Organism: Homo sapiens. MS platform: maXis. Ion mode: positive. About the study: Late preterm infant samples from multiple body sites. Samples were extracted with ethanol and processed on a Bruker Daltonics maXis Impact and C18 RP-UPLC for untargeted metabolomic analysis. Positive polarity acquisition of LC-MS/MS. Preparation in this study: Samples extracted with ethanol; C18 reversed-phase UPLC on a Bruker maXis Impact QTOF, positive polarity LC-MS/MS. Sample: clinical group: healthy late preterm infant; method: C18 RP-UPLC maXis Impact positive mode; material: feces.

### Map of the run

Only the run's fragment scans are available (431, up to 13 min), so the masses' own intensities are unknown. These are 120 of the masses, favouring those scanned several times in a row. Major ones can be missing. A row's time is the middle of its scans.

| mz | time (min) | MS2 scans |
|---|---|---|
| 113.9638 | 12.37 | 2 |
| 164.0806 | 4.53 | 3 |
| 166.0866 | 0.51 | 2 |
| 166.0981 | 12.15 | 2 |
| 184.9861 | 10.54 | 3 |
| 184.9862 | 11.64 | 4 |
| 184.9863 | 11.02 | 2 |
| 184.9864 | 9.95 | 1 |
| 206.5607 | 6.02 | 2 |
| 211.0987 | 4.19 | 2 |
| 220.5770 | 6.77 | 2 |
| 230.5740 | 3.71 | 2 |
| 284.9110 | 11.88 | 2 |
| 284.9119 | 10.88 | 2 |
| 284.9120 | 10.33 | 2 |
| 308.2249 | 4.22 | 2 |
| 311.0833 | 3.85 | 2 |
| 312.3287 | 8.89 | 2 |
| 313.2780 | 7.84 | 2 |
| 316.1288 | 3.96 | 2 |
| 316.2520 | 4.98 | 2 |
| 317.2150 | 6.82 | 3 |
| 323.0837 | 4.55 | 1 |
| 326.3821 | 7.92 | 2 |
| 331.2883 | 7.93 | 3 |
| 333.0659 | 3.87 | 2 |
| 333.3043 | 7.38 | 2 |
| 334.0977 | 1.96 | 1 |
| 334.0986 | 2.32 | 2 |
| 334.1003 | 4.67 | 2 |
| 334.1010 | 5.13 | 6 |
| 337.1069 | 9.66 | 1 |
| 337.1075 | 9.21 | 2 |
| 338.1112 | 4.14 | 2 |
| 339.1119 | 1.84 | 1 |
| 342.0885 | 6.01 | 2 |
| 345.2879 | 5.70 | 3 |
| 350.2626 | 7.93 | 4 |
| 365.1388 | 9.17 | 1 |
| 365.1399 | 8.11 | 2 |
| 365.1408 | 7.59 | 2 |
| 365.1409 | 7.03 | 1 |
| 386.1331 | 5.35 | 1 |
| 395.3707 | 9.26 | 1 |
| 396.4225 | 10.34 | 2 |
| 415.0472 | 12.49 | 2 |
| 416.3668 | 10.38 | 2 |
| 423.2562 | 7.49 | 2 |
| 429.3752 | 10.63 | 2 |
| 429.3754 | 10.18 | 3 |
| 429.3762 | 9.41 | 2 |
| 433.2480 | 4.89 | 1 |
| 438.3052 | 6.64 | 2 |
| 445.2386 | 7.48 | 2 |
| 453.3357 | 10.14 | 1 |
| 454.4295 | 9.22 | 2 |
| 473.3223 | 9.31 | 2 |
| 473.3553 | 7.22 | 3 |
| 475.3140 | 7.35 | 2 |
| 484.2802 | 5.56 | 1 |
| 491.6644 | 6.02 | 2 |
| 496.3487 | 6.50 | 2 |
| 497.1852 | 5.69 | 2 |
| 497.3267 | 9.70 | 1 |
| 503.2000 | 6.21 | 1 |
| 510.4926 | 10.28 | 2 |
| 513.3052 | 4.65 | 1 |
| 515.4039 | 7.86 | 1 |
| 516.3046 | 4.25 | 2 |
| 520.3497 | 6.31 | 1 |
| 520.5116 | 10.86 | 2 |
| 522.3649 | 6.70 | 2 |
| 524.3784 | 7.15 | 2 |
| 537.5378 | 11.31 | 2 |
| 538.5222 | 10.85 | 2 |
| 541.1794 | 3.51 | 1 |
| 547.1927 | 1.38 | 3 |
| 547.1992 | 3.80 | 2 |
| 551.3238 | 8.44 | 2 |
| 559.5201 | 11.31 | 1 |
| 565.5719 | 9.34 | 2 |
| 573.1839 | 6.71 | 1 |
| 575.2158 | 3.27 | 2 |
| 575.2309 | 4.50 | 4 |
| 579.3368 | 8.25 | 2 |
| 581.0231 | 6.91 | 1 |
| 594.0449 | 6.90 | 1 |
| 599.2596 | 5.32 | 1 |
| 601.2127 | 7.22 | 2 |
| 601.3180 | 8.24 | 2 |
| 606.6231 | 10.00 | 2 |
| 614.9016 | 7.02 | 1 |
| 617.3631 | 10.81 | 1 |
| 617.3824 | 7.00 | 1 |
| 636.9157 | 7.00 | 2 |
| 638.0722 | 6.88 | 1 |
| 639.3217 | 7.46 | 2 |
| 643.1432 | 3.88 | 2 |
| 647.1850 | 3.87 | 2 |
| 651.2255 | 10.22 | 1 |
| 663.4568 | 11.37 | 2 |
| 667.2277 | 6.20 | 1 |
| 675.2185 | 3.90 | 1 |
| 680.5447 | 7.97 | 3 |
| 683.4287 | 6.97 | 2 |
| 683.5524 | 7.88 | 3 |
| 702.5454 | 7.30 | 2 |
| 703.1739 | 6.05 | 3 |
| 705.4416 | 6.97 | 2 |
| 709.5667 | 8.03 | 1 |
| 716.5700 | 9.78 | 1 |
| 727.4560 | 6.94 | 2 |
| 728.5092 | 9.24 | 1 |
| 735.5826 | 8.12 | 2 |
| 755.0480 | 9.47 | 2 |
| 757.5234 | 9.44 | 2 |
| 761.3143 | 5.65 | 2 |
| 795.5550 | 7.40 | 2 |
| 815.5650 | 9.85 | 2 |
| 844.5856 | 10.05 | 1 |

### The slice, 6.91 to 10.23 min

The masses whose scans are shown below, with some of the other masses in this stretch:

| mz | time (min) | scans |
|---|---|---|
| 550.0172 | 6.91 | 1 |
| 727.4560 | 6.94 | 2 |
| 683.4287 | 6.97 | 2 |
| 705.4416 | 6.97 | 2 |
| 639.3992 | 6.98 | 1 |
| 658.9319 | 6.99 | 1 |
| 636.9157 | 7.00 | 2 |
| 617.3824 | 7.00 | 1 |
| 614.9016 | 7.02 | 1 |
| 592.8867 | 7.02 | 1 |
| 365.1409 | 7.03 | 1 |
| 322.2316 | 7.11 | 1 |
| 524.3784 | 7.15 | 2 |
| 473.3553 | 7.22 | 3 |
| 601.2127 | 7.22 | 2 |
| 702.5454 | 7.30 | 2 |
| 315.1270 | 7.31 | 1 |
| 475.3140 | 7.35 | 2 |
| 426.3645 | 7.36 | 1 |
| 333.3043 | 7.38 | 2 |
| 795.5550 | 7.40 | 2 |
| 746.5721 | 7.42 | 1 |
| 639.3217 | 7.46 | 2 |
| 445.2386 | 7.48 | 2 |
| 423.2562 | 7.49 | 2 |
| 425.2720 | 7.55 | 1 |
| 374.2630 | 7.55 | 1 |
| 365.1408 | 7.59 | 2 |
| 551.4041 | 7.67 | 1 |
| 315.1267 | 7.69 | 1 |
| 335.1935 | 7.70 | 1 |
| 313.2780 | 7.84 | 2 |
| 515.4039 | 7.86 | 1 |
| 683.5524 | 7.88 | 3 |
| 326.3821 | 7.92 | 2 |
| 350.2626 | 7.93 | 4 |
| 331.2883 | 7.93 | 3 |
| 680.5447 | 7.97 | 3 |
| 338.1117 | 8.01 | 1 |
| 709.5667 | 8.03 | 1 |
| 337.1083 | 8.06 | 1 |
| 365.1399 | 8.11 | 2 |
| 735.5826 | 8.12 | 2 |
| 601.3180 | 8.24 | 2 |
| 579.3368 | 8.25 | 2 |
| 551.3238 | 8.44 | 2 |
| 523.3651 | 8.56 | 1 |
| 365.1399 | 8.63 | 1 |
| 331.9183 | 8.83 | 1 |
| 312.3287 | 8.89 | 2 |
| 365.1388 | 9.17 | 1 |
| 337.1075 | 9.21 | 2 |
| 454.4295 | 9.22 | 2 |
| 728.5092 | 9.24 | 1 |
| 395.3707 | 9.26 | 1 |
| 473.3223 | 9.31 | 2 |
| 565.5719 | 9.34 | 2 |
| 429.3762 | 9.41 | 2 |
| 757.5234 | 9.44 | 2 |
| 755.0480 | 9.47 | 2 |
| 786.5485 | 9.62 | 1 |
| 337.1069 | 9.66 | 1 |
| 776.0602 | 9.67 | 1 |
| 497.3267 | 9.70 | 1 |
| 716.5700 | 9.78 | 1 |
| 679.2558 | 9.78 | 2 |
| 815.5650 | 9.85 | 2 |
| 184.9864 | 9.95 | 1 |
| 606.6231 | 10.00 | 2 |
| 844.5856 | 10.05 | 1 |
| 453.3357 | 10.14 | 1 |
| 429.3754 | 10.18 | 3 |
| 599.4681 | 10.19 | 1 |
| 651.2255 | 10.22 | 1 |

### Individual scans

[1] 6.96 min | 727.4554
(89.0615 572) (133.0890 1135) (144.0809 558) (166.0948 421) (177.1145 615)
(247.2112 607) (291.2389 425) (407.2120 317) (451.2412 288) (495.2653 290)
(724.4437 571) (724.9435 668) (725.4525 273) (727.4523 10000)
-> Ion formula probably C37H68NaO12+. This ion alone may not settle the call.

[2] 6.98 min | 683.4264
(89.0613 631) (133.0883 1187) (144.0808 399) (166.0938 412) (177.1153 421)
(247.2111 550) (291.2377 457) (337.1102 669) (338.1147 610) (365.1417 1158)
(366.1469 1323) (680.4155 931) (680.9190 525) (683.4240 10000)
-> By mass alone: 89.0613 C4H9O2+. Commonly read as 89.0613 (polyethylene glycol unit), though other structures fit. No confident formula. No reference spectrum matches.

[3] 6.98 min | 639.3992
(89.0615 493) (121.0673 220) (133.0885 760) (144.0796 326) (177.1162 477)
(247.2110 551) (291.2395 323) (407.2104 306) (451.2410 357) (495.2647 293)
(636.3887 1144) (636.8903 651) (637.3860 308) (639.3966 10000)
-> By mass alone: 89.0615 C4H9O2+. Commonly read as 89.0615 (polyethylene glycol unit), though other structures fit. No confident formula. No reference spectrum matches.

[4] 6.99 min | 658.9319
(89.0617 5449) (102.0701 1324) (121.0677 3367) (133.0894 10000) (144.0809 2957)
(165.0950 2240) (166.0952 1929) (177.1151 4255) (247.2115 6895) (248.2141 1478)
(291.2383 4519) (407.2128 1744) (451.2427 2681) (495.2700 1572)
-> By mass alone: 89.0617 C4H9O2+. Commonly read as 89.0617 (polyethylene glycol unit), though other structures fit. No confident formula. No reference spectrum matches.

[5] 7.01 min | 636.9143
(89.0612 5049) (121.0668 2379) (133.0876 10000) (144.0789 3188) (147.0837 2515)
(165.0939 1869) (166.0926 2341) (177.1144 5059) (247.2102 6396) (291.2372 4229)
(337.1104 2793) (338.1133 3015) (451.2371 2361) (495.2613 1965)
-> By mass alone: 89.0612 C4H9O2+. Commonly read as 89.0612 (polyethylene glycol unit), though other structures fit. No confident formula. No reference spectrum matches.

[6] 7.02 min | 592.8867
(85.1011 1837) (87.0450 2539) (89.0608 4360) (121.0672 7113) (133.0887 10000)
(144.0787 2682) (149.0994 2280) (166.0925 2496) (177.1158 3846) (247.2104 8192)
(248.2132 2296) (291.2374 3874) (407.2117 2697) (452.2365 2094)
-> By mass alone: 89.0608 C4H9O2+, 87.0450 C4H7O2+, 85.1011 C6H13+. Commonly read as 89.0608 (polyethylene glycol unit), though other structures fit. No confident formula. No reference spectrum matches.

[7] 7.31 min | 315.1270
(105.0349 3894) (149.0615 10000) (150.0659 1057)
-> Likely Diethylene glycol dibenzoate, O=C(OCCOCCOC(=O)c1ccccc1)c1ccccc1 or a close isomer (C18H18O5, [M+H]+). Confidence 0.89.
Ranked candidates for C18H18O5 [M+H]+: Diethylene glycol dibenzoate, O=C(OCCOCCOC(=O)c1ccccc1)c1ccccc1 45%; none of these 55%
Peak assignments: 149.0615: C9H9O2+ (loss of C9H10O3); 105.0349: C7H5O+

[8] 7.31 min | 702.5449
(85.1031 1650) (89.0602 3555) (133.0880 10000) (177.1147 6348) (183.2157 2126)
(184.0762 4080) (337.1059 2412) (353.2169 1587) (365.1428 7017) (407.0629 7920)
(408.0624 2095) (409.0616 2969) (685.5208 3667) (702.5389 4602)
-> Precursor loses NH3 to 685.5208. By mass alone: 89.0602 C4H9O2+, 85.1031 C6H13+. Commonly read as 89.0602 (polyethylene glycol unit), though other structures fit. No confident formula. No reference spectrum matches.

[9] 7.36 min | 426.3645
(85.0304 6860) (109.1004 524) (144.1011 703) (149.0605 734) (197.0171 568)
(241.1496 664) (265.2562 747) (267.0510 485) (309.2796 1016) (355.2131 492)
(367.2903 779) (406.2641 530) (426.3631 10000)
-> Precursor loses C3H9N to 367.2903. By mass alone: 85.0304 C4H5O2+. No confident formula. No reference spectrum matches.

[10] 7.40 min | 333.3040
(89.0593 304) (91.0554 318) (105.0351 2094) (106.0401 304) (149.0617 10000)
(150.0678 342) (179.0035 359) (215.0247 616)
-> Ion formula probably C19H41O4+. A better scan would help confirm this. Much of the strong signal is not assigned to this ion.

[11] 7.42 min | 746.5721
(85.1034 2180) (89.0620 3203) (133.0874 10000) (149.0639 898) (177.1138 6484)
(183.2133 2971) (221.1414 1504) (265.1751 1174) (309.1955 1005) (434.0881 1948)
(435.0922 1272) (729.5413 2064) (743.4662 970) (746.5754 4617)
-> Likely formula C37H76O13 ([M+NH4]+, ion C37H80NO13+). A better scan would help confirm this. Confidence 0.76.
Ranked candidates for C37H76O13 [M+NH4]+: CCCCCCCCCCCCCOCCOCCOCCOCCOCCOCCOCCOCCOCCOCCOCCOCCO 32%; none of these 68%
Peak assignments: 729.5413: C37H77O13+ (loss of NH3); 177.1138: C8H17O4+; 133.0874: C6H13O3+

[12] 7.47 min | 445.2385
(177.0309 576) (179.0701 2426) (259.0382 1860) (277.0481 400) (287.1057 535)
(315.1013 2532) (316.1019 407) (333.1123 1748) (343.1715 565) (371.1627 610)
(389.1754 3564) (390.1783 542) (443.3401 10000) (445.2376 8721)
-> Ion formula probably C20H39NaO7P+. A better scan would help confirm this. Much of the strong signal is not assigned to this ion.

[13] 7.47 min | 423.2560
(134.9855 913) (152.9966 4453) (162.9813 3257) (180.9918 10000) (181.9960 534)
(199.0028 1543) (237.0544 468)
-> Likely formula C20H39O7P ([M+H]+, ion C20H40O7P+). A better scan would help confirm this. Confidence 0.77.
Ranked candidates for C20H39O7P [M+H]+: dibutyl 2-dibutoxyphosphorylbutanedioate, CCCCOC(=O)CC(C(=O)OCCCC)P(=O)(OCCCC)OCCCC 45%; none of these 55%
Peak assignments: 237.0544: C8H14O6P+ (loss of C12H26O); 180.9918: C4H6O6P+; 162.9813: C4H4O5P+; 152.9966: C3H6O5P+; 134.9855: C3H4O4P+

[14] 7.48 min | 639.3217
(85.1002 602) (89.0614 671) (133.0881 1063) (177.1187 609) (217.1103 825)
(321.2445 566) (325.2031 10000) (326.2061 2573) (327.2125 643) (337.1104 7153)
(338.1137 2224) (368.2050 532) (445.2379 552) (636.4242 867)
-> By mass alone: 89.0614 C4H9O2+, 85.1002 C6H13+. No confident formula. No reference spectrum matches.

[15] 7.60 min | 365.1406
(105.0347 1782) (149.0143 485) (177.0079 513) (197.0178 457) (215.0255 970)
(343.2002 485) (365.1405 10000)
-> Ion formula probably C20H22NaO5+. A better scan would help confirm this.

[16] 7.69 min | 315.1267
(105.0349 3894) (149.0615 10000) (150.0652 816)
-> Likely Diethylene glycol dibenzoate, O=C(OCCOCCOC(=O)c1ccccc1)c1ccccc1 or a close isomer (C18H18O5, [M+H]+). Confidence 0.89.
Ranked candidates for C18H18O5 [M+H]+: Diethylene glycol dibenzoate, O=C(OCCOCCOC(=O)c1ccccc1)c1ccccc1 45%; none of these 55%
Peak assignments: 149.0615: C9H9O2+ (loss of C9H10O3); 105.0349: C7H5O+

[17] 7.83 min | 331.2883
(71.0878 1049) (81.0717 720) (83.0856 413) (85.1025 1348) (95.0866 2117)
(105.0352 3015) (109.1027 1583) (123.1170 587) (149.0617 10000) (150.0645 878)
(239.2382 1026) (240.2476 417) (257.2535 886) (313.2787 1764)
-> Composition C19H39O4+; not identified further. A better scan would help confirm this. Much of the strong signal is not assigned to this ion.

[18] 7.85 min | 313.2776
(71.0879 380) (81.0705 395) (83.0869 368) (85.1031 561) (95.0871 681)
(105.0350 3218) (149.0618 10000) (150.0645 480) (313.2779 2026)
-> Ion formula probably C19H37O3+. A better scan would help confirm this. Much of the strong signal is not assigned to this ion.

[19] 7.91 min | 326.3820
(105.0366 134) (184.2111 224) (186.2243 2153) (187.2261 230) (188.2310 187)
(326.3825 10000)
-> Ion formula probably C22H48N+. A better scan would help confirm this.

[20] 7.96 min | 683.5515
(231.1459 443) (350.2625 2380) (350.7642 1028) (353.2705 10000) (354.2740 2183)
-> Ion formula probably C38H76NaO8+. A better scan would help confirm this. Confidence 0.75.

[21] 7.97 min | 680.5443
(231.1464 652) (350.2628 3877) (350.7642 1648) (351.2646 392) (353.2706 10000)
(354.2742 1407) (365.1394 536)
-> Candidate ion formulas, none certain: C35H74N3O9+, score 0.11. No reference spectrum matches.

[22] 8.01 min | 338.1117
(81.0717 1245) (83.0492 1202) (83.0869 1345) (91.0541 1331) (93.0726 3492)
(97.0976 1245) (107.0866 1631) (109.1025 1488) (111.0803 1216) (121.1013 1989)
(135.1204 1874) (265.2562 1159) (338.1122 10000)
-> Ion formula probably C18H18NaO5+. The selected precursor is its M+1 isotope peak. Confidence 0.55.

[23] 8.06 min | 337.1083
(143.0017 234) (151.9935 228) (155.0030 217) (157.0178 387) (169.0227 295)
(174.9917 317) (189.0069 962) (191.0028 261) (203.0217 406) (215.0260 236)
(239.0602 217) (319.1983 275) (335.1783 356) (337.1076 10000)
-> Ion formula probably C18H18NaO5+. A better scan would help confirm this.

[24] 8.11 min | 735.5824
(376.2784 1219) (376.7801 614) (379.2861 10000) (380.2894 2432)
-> Ion formula probably C42H80NaO8+. A better scan would help confirm this. Confidence 0.72.

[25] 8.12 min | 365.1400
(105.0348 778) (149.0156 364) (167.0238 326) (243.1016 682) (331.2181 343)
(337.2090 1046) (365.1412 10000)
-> Composition C20H22NaO5+; not identified further. A better scan would help confirm this.

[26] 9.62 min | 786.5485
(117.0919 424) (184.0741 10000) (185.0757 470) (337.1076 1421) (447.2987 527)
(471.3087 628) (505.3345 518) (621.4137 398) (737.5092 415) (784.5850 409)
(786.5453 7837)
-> Ion formula probably C44H78NNaO7P+. This ion alone may not settle the call. Confidence 0.67.
Peak assignments: 786.5453: C44H78NNaO7P+ precursor; 117.0919: C6H13O2+

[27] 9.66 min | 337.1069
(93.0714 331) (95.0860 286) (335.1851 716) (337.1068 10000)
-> Ion formula probably C20H17O5+.

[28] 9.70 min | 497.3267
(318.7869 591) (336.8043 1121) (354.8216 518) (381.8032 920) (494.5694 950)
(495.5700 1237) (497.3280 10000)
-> Composition C29H46NaO5+; not identified further. This ion alone may not settle the call.

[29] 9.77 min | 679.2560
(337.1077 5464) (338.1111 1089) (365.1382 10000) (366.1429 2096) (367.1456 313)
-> Candidate ion formulas, none certain: C40H39O10+, score 0.19. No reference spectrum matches.

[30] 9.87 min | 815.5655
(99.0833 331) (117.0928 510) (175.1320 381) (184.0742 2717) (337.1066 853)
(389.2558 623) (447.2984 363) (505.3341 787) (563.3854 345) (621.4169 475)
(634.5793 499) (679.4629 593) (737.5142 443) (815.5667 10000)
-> Precursor loses C6H6 to 737.5142. By mass alone: 117.0928 C6H13O2+. No confident formula. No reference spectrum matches.

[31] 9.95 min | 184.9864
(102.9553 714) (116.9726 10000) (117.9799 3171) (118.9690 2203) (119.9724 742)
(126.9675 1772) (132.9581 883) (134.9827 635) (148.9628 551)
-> Reads as inorganic or metal-containing ion. Confidence 0.80.

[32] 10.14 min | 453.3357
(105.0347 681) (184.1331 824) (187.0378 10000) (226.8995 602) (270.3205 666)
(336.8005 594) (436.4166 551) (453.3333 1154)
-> Ion formula probably C28H46NaO3+. This ion alone may not settle the call. Confidence 0.70.
Peak assignments: 453.3333: C28H46NaO3+ precursor; 105.0347: C7H5O+

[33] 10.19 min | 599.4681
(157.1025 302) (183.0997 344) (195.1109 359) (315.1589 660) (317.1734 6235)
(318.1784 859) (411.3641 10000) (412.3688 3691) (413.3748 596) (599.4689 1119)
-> Likely formula C38H62O5 ([M+H]+, ion C38H63O5+). Confidence 0.73.
Ranked candidates for C38H62O5 [M+H]+: CCC(CCC(C)C1CCC2C3C(=O)C=C4CC(OC(=O)CCCCCCCC(=O)O)CCC4(C)C3CCC12C)C(C)C (in silico) 15%; none of these 85%
Peak assignments: 599.4689: C38H63O5+ precursor; 411.3641: C29H47O+ (loss of C9H16O4); 317.1734: C19H25O4+; 315.1589: C19H23O4+

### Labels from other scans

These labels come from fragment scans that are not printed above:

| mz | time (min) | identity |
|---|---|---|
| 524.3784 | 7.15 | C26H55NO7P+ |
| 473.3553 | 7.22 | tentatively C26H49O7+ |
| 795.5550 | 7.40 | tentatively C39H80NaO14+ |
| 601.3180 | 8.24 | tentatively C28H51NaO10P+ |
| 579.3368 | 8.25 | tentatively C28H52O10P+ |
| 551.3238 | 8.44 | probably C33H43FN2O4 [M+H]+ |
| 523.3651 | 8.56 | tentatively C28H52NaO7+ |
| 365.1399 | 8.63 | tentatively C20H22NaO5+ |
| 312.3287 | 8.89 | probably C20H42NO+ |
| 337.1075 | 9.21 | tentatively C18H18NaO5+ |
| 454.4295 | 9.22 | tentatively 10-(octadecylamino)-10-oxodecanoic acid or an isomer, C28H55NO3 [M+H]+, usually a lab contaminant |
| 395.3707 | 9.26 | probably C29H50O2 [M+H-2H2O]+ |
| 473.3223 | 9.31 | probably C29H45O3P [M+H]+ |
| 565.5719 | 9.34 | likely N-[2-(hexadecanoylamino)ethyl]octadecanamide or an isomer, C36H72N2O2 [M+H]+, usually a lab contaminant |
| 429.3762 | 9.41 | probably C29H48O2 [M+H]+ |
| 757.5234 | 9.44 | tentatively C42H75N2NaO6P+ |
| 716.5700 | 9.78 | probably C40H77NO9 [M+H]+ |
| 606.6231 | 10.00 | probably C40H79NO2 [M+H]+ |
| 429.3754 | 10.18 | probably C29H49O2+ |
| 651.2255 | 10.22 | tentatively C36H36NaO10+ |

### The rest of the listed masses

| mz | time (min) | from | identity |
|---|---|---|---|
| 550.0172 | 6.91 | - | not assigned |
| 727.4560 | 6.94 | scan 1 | tentatively C37H68NaO12+ |
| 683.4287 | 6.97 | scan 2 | not assigned |
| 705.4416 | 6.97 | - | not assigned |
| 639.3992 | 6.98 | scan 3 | not assigned |
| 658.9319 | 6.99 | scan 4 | not assigned |
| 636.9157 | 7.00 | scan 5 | not assigned |
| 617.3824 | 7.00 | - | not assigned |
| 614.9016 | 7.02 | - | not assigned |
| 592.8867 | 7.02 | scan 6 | not assigned |
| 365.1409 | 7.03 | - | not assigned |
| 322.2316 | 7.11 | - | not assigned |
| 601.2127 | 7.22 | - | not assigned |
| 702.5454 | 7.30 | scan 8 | not assigned |
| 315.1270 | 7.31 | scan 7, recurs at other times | likely Diethylene glycol dibenzoate or an isomer, C18H18O5 [M+H]+, usually a lab contaminant (perhaps background, or a peak's tail) |
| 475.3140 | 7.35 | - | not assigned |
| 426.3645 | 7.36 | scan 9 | not assigned |
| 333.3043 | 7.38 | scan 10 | tentatively C19H41O4+ (the spectrum may be mixed) |
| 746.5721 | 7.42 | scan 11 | probably C37H76O13 [M+NH4]+ |
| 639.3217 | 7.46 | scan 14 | not assigned |
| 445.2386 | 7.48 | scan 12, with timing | probably [M+Na]+ of the molecule that gives 423.2562 (C20H39O7P) |
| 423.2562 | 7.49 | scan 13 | probably C20H39O7P [M+H]+ |
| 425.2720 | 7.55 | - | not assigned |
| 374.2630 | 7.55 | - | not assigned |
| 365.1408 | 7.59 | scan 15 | tentatively C20H22NaO5+ |
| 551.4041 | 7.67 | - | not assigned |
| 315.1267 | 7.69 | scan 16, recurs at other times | likely Diethylene glycol dibenzoate or an isomer, C18H18O5 [M+H]+, usually a lab contaminant (perhaps background, or a peak's tail) |
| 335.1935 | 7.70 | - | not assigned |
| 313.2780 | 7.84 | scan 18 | tentatively C19H37O3+ (the spectrum may be mixed) |
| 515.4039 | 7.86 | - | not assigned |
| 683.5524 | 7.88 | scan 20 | tentatively C38H76NaO8+ |
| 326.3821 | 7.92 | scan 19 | tentatively C22H48N+ |
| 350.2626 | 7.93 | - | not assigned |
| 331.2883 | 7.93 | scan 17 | probably C19H39O4+ (the spectrum may be mixed) |
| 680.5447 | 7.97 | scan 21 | not assigned |
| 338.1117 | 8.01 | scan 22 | perhaps an isotope peak of C18H18NaO5+ |
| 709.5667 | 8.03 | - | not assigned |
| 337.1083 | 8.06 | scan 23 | tentatively C18H18NaO5+ |
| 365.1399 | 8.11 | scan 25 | probably C20H22NaO5+ |
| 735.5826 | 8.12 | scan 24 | tentatively C42H80NaO8+ |
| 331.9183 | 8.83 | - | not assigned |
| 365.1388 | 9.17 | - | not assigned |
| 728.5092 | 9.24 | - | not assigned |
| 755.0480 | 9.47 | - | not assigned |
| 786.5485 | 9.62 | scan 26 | tentatively C44H78NNaO7P+ |
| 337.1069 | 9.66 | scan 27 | tentatively C20H17O5+ |
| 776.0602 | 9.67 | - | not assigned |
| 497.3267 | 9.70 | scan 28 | probably C29H46NaO5+ |
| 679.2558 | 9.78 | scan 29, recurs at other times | not assigned (perhaps background, or a peak's tail) |
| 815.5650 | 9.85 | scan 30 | not assigned |
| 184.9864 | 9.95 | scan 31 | probably an inorganic or metal-containing ion |
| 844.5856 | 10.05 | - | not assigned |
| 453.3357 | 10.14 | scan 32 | tentatively C28H46NaO3+ |
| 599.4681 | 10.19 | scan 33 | probably C38H62O5 [M+H]+ |

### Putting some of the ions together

- At 7.49 min, 2 masses probably come from one molecule, C20H39O7P: 423.2562 [M+H]+ and 445.2386 [M+Na]+.